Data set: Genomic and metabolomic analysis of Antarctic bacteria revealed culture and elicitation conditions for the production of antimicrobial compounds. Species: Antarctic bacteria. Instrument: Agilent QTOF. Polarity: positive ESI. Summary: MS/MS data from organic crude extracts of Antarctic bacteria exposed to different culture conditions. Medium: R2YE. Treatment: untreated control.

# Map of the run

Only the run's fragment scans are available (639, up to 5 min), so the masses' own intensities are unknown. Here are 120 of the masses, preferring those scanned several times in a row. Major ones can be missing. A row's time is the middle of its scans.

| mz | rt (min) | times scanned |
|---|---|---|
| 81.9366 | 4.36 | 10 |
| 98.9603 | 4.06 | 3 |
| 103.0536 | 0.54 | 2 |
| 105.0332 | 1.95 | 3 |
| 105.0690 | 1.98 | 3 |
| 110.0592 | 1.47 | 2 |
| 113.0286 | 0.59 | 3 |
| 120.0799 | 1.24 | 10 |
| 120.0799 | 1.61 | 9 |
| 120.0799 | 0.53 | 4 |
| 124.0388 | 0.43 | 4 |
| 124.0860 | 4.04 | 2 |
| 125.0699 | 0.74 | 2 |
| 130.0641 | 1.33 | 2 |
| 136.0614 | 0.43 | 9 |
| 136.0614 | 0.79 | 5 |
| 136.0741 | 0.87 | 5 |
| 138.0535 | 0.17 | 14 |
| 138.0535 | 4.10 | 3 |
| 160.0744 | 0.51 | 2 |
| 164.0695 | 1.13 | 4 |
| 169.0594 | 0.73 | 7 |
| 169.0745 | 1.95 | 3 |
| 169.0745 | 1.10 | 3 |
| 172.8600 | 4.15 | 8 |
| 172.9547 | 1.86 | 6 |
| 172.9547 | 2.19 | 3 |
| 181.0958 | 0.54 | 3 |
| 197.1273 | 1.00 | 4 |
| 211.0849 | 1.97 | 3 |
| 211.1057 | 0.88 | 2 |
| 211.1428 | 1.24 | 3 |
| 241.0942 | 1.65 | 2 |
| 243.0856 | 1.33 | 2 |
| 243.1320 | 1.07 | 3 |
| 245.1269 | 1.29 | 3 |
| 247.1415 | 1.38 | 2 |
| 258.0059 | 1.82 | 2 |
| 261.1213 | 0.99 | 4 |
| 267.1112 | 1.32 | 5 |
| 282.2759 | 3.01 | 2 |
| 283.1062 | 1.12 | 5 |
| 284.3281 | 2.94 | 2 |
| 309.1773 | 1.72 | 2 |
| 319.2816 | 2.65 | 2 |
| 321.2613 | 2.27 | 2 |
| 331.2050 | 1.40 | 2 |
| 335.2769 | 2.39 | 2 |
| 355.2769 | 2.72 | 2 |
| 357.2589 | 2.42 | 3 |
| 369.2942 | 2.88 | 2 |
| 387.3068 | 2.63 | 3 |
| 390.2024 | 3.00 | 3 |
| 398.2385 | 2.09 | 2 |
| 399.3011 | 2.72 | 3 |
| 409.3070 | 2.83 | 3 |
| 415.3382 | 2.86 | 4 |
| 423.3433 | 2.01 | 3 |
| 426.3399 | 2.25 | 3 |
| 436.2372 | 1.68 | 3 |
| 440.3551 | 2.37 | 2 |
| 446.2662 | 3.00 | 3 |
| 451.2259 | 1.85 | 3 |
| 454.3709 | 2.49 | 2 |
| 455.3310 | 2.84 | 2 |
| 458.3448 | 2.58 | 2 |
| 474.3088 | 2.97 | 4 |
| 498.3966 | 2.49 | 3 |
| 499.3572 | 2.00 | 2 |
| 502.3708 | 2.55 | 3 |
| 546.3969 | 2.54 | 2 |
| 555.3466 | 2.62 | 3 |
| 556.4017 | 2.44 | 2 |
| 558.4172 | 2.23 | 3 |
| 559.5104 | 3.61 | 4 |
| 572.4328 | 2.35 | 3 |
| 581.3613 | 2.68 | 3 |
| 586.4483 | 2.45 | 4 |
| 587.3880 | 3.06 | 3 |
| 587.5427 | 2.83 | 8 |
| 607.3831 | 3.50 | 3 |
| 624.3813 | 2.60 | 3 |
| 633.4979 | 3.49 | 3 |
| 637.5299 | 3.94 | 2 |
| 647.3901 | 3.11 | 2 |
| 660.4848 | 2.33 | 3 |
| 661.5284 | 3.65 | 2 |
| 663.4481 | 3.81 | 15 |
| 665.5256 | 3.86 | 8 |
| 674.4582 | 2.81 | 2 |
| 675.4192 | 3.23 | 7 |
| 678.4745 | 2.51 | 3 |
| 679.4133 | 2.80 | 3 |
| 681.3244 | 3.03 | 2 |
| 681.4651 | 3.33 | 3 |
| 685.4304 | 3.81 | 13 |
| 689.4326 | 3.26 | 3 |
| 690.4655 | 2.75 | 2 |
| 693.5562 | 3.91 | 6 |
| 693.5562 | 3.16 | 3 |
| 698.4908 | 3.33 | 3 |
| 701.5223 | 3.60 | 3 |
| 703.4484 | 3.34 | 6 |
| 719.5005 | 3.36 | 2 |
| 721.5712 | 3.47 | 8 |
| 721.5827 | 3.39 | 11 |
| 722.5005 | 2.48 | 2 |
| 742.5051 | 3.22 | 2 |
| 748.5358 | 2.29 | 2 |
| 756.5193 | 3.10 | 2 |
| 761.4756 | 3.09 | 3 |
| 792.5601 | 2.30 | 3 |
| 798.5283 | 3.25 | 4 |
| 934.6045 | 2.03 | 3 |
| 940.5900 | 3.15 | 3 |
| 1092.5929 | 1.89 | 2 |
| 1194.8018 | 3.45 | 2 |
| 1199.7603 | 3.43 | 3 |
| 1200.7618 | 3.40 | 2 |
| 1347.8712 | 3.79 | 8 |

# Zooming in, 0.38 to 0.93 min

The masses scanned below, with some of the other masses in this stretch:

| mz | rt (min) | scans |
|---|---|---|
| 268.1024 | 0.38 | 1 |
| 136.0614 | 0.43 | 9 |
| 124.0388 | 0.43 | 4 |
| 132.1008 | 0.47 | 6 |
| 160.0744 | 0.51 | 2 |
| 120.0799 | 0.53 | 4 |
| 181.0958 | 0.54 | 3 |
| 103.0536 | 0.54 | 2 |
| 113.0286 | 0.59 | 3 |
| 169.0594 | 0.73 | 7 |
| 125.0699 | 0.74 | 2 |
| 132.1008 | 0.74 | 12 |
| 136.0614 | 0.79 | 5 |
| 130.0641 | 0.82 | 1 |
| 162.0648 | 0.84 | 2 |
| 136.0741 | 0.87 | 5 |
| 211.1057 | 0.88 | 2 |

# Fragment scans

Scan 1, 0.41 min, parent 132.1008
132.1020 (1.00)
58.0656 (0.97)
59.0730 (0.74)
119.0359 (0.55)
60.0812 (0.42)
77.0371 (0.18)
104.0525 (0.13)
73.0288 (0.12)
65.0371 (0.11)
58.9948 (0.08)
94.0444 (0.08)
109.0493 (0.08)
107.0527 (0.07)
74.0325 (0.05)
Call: Composition C6H14NO2+; not identified further.
Chance of each structure: (2-hydroxy-3-oxopropyl)-trimethylazanium, C[N+](C)(C)CC(O)C=O as [M]+: 0.18; Beta-alanine betaine, C[N+](C)(C)CCC(=O)[O-] as [M+H]+: 0.08; none of these: 0.74

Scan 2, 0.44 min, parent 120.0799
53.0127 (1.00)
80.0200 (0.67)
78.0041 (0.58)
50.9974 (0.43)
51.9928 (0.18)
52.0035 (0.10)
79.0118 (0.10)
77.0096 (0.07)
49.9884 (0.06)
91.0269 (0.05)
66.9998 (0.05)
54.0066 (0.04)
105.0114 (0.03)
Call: Best ion formula, uncertain: C8H10N+. This scan alone may not settle the call. Some main peaks are unassigned, so the spectrum may be mixed.

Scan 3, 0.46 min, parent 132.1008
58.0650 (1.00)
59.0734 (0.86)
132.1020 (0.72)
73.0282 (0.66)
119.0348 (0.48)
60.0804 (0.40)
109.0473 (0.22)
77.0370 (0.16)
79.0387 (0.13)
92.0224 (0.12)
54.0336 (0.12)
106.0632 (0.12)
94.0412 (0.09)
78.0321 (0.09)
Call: Composition C6H14NO2+; not identified further.
Chance of each structure: (2-hydroxy-3-oxopropyl)-trimethylazanium, C[N+](C)(C)CC(O)C=O as [M]+: 0.18; Beta-alanine betaine, C[N+](C)(C)CCC(=O)[O-] as [M+H]+: 0.08; none of these: 0.74

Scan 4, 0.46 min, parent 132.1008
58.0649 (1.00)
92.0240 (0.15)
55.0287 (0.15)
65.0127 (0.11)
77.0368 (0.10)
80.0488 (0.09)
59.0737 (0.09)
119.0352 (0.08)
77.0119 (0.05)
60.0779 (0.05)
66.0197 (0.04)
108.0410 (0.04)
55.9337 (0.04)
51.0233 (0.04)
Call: Composition C6H14NO2+; not identified further.
Chance of each structure: (2-methoxy-2-oxoethyl)-trimethylazanium, COC(=O)C[N+](C)(C)C as [M]+: 0.09; Beta-alanine betaine, C[N+](C)(C)CCC(=O)[O-] as [M+H]+: 0.03; none of these: 0.88

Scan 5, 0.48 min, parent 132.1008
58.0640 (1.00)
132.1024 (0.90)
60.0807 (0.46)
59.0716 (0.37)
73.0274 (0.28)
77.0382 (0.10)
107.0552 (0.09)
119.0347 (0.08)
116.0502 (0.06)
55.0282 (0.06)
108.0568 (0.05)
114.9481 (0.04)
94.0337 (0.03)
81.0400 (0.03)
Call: Composition C6H14NO2+; not identified further. This scan alone may not settle the call.
Chance of each structure: (2-hydroxy-3-oxopropyl)-trimethylazanium, C[N+](C)(C)CC(O)C=O as [M]+: 0.16; Beta-alanine betaine, C[N+](C)(C)CCC(=O)[O-] as [M+H]+: 0.07; none of these: 0.77

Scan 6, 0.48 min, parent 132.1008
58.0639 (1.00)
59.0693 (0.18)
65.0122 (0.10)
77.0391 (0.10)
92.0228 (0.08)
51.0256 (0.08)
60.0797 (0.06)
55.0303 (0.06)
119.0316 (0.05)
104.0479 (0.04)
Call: Composition C6H14NO2+; not identified further. This scan alone may not settle the call.
Chance of each structure: (2-hydroxy-3-oxopropyl)-trimethylazanium, C[N+](C)(C)CC(O)C=O as [M]+: 0.16; Beta-alanine betaine, C[N+](C)(C)CCC(=O)[O-] as [M+H]+: 0.07; none of these: 0.77

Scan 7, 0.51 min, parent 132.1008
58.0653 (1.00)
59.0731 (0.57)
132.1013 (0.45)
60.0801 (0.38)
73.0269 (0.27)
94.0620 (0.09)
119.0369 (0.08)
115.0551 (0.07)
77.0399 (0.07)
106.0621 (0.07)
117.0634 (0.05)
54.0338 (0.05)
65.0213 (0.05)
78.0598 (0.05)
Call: Ion C6H14NO2+, likely [M+H]+ of C6H13NO2; structure open.
Chance of each structure for C6H13NO2 [M+H]+: Beta-alanine betaine, C[N+](C)(C)CCC(=O)[O-]: 0.54; none of these: 0.46

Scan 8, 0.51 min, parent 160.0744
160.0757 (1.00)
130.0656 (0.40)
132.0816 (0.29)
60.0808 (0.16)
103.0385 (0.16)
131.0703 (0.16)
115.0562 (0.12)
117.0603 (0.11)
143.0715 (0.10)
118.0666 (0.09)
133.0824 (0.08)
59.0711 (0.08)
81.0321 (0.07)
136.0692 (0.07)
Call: Composition C10H10NO+; not identified further.

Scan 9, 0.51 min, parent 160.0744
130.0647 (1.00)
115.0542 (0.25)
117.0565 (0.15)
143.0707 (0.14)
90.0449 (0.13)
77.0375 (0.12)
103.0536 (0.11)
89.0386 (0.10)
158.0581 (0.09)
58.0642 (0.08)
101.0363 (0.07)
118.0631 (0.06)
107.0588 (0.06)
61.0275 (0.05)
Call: Tentatively quinolin-4-ylmethanol, OCc1ccnc2ccccc12 (C10H9NO, [M+H]+). Likely class: Quinolines and derivatives.
Chance of each structure for C10H9NO [M+H]+: quinolin-4-ylmethanol, OCc1ccnc2ccccc12: 0.54; none of these: 0.46

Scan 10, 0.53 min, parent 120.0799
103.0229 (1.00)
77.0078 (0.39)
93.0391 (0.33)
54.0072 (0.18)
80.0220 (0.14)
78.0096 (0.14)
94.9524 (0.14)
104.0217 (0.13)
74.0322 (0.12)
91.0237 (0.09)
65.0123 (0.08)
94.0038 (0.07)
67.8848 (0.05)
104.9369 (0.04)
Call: Best ion formula, uncertain: C8H10N+. This scan alone may not settle the call.

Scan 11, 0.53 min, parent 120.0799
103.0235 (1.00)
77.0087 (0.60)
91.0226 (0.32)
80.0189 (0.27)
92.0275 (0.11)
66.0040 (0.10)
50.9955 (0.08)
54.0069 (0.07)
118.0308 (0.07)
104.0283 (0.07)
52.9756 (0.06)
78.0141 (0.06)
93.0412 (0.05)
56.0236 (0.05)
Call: Best ion formula, uncertain: C8H10N+. Some main peaks are unassigned, so the spectrum may be mixed.

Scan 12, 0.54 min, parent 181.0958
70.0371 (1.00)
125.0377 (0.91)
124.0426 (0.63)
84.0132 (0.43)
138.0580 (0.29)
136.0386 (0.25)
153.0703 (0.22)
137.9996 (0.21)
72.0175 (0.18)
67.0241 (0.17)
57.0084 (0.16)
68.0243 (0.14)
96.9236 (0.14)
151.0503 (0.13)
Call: Composition C9H13N2O2+; not identified further. This scan alone may not settle the call. Some main peaks are unassigned, so the spectrum may be mixed.

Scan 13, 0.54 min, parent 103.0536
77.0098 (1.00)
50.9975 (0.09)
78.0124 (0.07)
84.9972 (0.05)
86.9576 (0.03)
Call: Best ion formula, uncertain: C8H7+. Another ion of the same compound would help confirm this. Some main peaks are unassigned, so the spectrum may be mixed.

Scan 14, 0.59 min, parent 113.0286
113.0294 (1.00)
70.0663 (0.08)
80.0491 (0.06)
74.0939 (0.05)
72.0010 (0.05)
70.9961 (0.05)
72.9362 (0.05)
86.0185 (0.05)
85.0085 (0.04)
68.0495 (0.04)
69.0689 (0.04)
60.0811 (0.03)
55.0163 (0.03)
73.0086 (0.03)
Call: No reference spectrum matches. Formula: undetermined. Mass differences fit HCN to 86.0185. Low-mass fragments fit 68.0495 C4H6N+.

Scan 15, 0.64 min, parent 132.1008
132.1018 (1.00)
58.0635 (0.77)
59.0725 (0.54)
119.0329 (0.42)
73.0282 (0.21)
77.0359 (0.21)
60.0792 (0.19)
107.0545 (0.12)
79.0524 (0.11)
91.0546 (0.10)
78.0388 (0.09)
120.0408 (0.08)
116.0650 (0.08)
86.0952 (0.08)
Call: Composition C6H14NO2+; not identified further.
Chance of each structure: (2-hydroxy-3-oxopropyl)-trimethylazanium, C[N+](C)(C)CC(O)C=O as [M]+: 0.18; Beta-alanine betaine, C[N+](C)(C)CCC(=O)[O-] as [M+H]+: 0.08; none of these: 0.74

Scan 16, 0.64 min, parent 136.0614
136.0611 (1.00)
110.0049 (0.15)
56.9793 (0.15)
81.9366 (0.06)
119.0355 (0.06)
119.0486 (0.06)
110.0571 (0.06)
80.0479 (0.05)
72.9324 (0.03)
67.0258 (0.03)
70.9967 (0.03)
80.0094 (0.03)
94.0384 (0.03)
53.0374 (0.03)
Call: Best ion formula, uncertain: C5H6N5+.

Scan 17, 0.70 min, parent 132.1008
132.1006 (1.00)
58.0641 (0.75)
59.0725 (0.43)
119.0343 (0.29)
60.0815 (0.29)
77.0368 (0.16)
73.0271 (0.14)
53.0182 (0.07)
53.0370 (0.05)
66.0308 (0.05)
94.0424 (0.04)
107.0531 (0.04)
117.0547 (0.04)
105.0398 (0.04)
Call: Composition C6H14NO2+; not identified further.
Chance of each structure: (2-hydroxy-3-oxopropyl)-trimethylazanium, C[N+](C)(C)CC(O)C=O as [M]+: 0.18; Beta-alanine betaine, C[N+](C)(C)CCC(=O)[O-] as [M+H]+: 0.08; none of these: 0.74

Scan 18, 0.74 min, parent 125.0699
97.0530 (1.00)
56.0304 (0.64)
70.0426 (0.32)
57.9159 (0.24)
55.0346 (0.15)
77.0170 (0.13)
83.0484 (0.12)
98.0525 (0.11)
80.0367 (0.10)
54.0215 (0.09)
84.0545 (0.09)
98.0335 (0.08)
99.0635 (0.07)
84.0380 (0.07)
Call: Ion C6H9N2O+, likely [M+H]+ of C6H8N2O; structure open. This scan alone may not settle the call.

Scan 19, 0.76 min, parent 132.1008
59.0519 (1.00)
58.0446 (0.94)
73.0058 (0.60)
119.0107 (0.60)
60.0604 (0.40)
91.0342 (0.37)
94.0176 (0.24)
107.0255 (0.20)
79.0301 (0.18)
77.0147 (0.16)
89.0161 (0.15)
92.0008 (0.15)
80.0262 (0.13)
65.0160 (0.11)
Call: Composition C6H14NO2+; not identified further. This scan alone may not settle the call. Some main peaks are unassigned, so the spectrum may be mixed.

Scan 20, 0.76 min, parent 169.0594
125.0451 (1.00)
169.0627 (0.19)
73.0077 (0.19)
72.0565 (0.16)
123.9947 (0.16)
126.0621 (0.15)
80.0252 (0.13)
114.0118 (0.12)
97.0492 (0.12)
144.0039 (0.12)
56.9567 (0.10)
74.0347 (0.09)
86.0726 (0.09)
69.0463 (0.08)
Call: Best ion formula, uncertain: C7H9N2O3+.
Chance of each structure for C7H8N2O3 [M+H]+: 2-methoxy-5-nitroaniline, COc1ccc([N+](=O)[O-])cc1N: 0.08; N-amino-N-(3,4-dihydroxyphenyl)formamide, NN(C=O)c1ccc(O)c(O)c1: 0.04; none of these: 0.88

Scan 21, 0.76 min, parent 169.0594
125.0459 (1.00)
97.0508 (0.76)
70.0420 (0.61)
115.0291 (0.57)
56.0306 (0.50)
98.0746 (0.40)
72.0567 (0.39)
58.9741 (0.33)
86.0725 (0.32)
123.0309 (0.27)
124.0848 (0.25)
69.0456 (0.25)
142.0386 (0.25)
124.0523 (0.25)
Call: Ion C7H9N2O3+, likely [M+H]+ of C7H8N2O3; structure open. This scan alone may not settle the call.
Chance of each structure for C7H8N2O3 [M+H]+: 4-Methoxy-2-nitroaniline, COc1ccc(N)c([N+](=O)[O-])c1: 0.08; (5-amino-4-oxocyclohexa-1,5-dien-1-yl) carbamate, NC(=O)OC1=CCC(=O)C(N)=C1: 0.04; none of these: 0.88

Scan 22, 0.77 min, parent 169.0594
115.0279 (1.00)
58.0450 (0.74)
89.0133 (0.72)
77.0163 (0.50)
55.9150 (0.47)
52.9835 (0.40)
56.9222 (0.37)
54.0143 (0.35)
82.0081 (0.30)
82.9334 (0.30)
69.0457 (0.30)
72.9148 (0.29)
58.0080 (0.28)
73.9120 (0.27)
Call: Best ion formula, uncertain: C7H9N2O3+. Some main peaks are unassigned, so the spectrum may be mixed.

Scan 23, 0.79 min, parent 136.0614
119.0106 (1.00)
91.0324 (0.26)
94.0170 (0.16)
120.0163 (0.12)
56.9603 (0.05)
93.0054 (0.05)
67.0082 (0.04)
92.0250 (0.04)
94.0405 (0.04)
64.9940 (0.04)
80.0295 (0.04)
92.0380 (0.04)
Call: Best ion formula, uncertain: C5H6N5+. Some main peaks are unassigned, so the spectrum may be mixed.

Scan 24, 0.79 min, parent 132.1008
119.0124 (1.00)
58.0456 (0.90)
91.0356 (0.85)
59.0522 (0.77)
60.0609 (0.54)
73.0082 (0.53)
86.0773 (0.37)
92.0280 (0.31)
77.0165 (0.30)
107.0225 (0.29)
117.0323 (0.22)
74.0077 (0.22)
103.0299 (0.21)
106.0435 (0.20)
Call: Best ion formula, uncertain: C6H14NO2+.

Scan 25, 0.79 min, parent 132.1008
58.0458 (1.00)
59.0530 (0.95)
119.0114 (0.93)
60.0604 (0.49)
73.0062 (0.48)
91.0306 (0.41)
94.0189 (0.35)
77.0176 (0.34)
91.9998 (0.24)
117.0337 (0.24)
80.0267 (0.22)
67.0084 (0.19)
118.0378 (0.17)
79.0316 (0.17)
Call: Best ion formula, uncertain: C6H14NO2+. This scan alone may not settle the call. Some main peaks are unassigned, so the spectrum may be mixed.

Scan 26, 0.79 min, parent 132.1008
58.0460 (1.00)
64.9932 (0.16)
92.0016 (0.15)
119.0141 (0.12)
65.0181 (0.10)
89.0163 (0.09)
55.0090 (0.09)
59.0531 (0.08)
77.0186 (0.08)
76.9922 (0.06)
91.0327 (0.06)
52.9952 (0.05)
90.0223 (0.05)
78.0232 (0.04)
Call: Best ion formula, uncertain: C6H14NO2+. This scan alone may not settle the call. Some main peaks are unassigned, so the spectrum may be mixed.

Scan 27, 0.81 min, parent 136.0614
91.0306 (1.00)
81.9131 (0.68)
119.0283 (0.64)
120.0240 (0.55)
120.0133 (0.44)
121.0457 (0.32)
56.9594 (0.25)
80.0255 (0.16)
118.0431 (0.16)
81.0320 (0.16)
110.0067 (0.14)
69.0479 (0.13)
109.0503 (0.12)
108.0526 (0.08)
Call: Best ion formula, uncertain: C5H6N5+. This scan alone may not settle the call.

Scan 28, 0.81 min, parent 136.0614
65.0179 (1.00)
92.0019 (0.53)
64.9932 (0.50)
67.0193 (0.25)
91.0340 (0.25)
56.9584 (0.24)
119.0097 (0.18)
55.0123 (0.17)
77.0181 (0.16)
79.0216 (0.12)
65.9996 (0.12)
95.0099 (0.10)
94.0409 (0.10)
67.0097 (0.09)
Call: Best ion formula, uncertain: C5H6N5+. This scan alone may not settle the call. Some main peaks are unassigned, so the spectrum may be mixed.

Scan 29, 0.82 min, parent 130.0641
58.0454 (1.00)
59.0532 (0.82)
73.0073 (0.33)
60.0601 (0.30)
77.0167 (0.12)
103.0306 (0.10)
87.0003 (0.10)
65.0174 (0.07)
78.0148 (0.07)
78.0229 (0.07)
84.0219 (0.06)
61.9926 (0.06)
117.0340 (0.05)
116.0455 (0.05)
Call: Best ion formula, uncertain: C9H8N+. This scan alone may not settle the call. Some main peaks are unassigned, so the spectrum may be mixed.

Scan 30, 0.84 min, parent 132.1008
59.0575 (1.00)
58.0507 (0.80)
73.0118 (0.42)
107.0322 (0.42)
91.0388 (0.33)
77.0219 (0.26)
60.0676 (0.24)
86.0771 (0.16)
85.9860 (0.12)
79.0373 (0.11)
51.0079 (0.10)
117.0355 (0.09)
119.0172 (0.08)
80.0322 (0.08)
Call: Composition C6H14NO2+; not identified further. This scan alone may not settle the call. Some main peaks are unassigned, so the spectrum may be mixed.

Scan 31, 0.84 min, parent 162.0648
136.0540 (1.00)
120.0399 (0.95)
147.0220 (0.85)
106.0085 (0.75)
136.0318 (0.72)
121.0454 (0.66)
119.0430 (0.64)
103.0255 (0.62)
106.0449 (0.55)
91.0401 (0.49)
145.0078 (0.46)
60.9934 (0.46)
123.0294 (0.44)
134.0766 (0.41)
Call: Best ion formula, uncertain: C8H8N3O+. This scan alone may not settle the call.

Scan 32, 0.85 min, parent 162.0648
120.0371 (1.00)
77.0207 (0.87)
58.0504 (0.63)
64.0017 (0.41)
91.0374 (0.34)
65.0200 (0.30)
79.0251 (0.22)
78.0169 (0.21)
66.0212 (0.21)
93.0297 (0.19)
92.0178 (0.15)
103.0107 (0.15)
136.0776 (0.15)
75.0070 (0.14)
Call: Best ion formula, uncertain: C8H8N3O+. This scan alone may not settle the call. Some main peaks are unassigned, so the spectrum may be mixed.

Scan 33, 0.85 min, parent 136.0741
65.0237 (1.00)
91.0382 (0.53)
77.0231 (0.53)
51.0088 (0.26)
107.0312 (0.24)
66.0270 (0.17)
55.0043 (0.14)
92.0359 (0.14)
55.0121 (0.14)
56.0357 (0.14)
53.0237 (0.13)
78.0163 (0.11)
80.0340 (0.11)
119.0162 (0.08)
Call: Best ion formula, uncertain: C8H10NO+. This scan alone may not settle the call. Some main peaks are unassigned, so the spectrum may be mixed.

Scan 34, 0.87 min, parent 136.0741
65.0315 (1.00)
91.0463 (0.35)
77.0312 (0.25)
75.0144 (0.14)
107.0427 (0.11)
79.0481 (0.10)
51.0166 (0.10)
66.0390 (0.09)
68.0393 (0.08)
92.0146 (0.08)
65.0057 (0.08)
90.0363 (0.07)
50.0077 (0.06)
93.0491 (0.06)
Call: Composition C8H10NO+; not identified further. This scan alone may not settle the call. Some main peaks are unassigned, so the spectrum may be mixed.

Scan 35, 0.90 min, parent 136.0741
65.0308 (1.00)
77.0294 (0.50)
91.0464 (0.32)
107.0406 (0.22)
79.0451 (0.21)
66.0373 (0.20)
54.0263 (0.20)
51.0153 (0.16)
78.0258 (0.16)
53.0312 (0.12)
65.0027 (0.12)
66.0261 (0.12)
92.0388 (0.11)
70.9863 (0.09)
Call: Composition C8H10NO+; not identified further. This scan alone may not settle the call. Some main peaks are unassigned, so the spectrum may be mixed.

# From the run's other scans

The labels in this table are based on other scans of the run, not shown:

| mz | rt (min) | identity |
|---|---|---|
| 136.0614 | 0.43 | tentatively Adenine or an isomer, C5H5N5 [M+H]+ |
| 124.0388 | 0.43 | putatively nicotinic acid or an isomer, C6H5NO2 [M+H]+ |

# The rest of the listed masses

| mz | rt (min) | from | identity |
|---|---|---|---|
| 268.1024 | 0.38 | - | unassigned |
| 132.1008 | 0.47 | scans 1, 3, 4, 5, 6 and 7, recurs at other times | probably C6H13NO2 [M+H]+ (perhaps background, or a peak's tail) |
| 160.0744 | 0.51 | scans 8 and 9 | tentatively quinolin-4-ylmethanol, C10H9NO [M+H]+ |
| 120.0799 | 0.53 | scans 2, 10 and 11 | tentatively C8H10N+ (the spectrum may be mixed) |
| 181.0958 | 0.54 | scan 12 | probably C9H13N2O2+ (the spectrum may be mixed) |
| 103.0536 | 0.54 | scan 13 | tentatively C8H7+ (the spectrum may be mixed) |
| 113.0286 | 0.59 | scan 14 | unassigned |
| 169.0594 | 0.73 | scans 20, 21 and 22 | probably C7H8N2O3 [M+H]+ |
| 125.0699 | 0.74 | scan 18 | probably C6H8N2O [M+H]+ |
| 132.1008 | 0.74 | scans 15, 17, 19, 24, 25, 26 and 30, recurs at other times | C6H14NO2+ (perhaps background, or a peak's tail) |
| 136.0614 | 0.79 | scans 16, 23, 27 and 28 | tentatively C5H6N5+ |
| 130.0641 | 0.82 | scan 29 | tentatively C9H8N+ (the spectrum may be mixed) |
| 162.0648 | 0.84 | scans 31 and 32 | tentatively C8H8N3O+ |
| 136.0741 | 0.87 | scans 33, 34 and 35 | tentatively C8H10NO+ (the spectrum may be mixed) |
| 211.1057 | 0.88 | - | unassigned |